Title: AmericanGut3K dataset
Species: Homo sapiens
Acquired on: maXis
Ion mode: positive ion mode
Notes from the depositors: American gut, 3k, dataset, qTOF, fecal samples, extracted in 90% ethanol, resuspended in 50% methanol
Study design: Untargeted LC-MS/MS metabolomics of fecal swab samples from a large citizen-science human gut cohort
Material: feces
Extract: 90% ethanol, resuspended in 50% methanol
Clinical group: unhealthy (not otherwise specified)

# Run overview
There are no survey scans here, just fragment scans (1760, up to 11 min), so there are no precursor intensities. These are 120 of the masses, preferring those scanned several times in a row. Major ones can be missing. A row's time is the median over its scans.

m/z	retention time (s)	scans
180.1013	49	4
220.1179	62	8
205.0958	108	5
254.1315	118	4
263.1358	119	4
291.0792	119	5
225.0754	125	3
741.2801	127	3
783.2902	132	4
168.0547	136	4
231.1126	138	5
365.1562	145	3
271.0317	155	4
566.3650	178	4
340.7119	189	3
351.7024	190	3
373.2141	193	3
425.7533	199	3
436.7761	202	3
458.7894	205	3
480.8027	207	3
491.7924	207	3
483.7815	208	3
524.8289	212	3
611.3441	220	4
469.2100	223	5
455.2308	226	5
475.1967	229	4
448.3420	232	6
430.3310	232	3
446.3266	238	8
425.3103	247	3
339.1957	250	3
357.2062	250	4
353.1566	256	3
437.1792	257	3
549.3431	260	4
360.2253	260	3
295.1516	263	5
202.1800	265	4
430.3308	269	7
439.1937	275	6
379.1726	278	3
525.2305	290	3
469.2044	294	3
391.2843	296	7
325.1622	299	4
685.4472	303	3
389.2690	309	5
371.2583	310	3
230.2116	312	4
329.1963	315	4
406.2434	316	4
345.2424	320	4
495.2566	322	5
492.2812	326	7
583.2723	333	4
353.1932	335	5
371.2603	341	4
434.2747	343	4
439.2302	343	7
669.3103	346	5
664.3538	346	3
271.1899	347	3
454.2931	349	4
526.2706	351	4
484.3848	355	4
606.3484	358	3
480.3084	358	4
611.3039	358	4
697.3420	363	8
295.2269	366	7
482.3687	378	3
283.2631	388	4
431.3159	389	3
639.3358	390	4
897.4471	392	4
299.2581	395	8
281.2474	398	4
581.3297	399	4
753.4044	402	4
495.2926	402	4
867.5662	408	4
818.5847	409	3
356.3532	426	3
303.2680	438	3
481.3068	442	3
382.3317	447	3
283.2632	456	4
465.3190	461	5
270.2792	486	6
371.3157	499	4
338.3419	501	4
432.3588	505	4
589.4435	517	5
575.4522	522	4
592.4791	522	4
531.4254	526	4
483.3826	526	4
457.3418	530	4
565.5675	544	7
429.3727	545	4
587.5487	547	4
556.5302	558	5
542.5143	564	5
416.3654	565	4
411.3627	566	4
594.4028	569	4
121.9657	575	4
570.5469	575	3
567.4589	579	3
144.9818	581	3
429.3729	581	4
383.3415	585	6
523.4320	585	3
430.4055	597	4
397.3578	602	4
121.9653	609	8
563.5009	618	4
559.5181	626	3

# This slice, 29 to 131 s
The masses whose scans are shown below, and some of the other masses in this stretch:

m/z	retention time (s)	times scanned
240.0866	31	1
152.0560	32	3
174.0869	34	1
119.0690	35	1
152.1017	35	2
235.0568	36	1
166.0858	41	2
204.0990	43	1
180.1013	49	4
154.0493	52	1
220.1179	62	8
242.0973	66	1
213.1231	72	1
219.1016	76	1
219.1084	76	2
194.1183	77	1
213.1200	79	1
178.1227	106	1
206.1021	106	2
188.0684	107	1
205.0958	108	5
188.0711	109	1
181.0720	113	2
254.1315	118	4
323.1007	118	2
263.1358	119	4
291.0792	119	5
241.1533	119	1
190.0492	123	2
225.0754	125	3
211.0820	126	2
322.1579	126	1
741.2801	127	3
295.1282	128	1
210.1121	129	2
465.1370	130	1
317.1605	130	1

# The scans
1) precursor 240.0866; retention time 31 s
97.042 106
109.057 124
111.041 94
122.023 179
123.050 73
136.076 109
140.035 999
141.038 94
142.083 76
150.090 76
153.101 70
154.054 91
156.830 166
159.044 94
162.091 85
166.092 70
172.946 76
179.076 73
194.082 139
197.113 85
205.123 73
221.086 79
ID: Losses from the precursor: CH2O2 to 194.082. By mass alone: 136.076 C8H10NO+.

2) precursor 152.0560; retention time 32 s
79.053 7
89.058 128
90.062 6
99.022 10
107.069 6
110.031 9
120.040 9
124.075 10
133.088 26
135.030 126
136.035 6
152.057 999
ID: Ion formula C5H6N5O+; adduct and structure open.

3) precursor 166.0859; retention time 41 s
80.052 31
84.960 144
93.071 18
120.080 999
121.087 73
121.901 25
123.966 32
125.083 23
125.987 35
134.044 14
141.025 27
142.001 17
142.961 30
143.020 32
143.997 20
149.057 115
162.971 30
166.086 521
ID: [M+H]+ of C9H11NO2, probably Phenylalanine, NC(Cc1ccccc1)C(=O)O. Confidence 0.85. Class: Carboxylic acids and derivatives. A better scan would help confirm this.
Ranked candidates for C9H11NO2 [M+H]+:
- 0.85 Phenylalanine, NC(Cc1ccccc1)C(=O)O
- 0.15 something else

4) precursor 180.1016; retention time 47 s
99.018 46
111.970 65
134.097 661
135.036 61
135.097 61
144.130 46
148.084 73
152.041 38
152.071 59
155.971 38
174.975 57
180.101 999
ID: Likely formula C10H13NO2 ([M+H]+, ion C10H14NO2+). Confidence 0.92. Class: Carboxylic acids and derivatives. A better scan would help confirm this.

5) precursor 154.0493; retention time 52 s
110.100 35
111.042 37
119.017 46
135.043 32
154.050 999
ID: Ion formula probably C7H8NO3+. A better scan would help confirm this.

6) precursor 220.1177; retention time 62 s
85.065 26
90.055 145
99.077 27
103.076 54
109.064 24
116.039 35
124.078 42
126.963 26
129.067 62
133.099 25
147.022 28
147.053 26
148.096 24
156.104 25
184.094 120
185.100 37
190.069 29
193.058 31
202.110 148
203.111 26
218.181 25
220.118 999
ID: Ion formula C9H18NO5+; adduct and structure open.

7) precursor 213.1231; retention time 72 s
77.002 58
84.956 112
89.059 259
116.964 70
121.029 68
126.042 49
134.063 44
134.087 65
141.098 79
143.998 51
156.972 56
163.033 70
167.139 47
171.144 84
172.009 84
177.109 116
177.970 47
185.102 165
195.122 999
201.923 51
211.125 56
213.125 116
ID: Ion formula probably C10H17N2O3+. This ion alone may not settle the call. Much of the strong signal is not assigned to this ion.

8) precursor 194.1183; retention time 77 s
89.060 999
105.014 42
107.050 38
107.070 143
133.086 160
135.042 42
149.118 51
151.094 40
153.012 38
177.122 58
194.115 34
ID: Ion formula probably C11H16NO2+. Confidence 0.57.

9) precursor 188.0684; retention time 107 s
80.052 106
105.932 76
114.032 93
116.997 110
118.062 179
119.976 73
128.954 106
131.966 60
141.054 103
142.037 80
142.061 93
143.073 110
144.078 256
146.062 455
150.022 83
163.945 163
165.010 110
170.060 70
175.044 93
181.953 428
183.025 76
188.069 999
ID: Losses from the precursor: CO2 to 144.078.

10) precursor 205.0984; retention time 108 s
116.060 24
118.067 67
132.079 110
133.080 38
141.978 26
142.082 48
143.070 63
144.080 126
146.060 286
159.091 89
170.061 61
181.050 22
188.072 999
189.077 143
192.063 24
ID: Losses from the precursor: NH3 to 188.072. By mass alone: 159.091 C10H11N2+, 144.080 C10H10N+.

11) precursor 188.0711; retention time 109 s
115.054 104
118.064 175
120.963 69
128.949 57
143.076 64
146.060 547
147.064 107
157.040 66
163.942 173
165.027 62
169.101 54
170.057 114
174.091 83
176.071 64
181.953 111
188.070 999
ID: Assigned ions: 146.060 C9H8NO+, 115.054 C9H7+. Ion formula C11H10NO2+; adduct and structure open.

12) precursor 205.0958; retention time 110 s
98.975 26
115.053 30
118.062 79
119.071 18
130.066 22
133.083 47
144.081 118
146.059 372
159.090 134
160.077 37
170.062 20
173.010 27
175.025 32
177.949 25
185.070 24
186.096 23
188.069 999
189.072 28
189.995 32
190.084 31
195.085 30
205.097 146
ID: Losses from the precursor: NH3 to 188.069, CH2O2 to 159.090. By mass alone: 144.081 C10H10N+.

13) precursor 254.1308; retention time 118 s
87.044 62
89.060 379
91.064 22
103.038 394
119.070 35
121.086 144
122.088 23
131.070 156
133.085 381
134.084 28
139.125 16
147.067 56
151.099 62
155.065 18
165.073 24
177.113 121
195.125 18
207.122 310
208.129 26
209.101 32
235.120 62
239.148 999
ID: Unassigned.

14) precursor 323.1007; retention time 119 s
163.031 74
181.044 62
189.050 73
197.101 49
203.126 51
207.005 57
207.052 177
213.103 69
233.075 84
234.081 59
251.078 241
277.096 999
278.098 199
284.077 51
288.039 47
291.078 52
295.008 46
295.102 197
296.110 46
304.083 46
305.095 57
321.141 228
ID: Ion formula probably C18H15N2O4+. A better scan would help confirm this. Confidence 0.67.

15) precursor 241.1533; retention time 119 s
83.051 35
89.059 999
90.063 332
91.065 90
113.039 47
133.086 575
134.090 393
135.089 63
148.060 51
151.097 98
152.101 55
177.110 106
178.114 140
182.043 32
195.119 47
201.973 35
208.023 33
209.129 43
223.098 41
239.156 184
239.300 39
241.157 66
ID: By mass alone: 133.086 C6H13O3+, 89.059 C4H9O2+. Often a marker: 133.086 (polyethylene glycol unit), 89.059 (polyethylene glycol unit); isomers are possible.

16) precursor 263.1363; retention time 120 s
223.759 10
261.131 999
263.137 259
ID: Ion formula probably C12H20N2NaO3+. This ion alone may not settle the call.

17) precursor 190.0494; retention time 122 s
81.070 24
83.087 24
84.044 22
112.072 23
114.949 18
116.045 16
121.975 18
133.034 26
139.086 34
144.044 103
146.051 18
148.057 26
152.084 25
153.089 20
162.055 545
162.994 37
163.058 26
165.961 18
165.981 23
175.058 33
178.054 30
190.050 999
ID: [M+H]+ of C10H7NO3; best candidate, uncertain: Kynurenic acid, O=C(O)c1cc(=O)c2ccccc2[nH]1. A better scan would help confirm this. Confidence 0.53.
Ranked candidates for C10H7NO3 [M+H]+:
- 0.53 Kynurenic acid, O=C(O)c1cc(=O)c2ccccc2[nH]1
- 0.04 8-hydroxy-2-quinolinecarboxylic acid, O=C(O)c1ccc2cccc(O)c2n1
- 0.43 something else

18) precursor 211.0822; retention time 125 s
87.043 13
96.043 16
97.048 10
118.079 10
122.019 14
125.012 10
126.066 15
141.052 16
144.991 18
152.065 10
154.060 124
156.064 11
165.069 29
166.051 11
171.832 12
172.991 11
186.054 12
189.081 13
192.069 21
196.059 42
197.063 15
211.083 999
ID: Assigned product ions: 126.066 C5H8N3O+, 87.043 C4H7O2+. Ion formula C8H11N4O3+; adduct and structure open.

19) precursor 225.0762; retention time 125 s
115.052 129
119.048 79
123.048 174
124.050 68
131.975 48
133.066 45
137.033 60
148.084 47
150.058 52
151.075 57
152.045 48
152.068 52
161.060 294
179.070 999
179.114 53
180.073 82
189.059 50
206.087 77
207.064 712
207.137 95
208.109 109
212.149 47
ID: Fragments: 207.064 C11H11O4+, 179.070 C10H11O3+, 161.060 C10H9O2+, 151.075 C9H11O2+. Likely formula C11H12O5 ([M+H]+, ion C11H13O5+). Confidence 0.74.

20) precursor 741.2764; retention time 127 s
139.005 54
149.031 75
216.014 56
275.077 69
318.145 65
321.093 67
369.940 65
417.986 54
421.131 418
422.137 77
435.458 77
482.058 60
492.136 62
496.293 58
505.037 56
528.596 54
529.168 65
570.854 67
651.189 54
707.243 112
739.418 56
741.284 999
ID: Unknown.

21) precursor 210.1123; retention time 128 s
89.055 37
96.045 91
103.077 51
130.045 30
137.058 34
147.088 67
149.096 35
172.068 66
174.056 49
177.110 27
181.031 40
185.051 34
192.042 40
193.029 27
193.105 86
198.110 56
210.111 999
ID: Ion formula C11H16NO3+; adduct and structure open. A better scan would help confirm this.

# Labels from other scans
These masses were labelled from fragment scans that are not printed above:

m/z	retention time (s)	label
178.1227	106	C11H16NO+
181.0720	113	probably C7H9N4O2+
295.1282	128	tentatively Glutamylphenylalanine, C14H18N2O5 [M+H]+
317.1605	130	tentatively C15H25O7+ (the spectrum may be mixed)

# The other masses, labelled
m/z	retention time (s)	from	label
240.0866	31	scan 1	unlabelled
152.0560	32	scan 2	probably C5H6N5O+
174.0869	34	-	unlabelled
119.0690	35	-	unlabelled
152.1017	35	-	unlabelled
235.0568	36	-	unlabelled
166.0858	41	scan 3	likely Phenylalanine, C9H11NO2 [M+H]+
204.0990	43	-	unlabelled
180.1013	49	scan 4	probably C10H13NO2 [M+H]+
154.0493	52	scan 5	tentatively C7H8NO3+
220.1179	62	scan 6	probably C9H18NO5+
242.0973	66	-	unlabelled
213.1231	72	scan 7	tentatively C10H17N2O3+ (the spectrum may be mixed)
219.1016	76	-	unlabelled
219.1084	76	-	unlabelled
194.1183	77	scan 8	tentatively C11H16NO2+
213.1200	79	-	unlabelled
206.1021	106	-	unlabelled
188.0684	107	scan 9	unlabelled
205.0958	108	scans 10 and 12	unlabelled
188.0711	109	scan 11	probably C11H10NO2+
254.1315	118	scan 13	unlabelled
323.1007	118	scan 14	tentatively C18H15N2O4+
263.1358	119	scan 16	tentatively C12H20N2NaO3+
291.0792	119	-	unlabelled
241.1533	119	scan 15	unlabelled
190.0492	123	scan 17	tentatively Kynurenic acid, C10H7NO3 [M+H]+
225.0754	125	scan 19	probably C11H12O5 [M+H]+
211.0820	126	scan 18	probably C8H11N4O3+
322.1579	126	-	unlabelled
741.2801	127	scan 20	unlabelled
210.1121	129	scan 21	probably C11H16NO3+
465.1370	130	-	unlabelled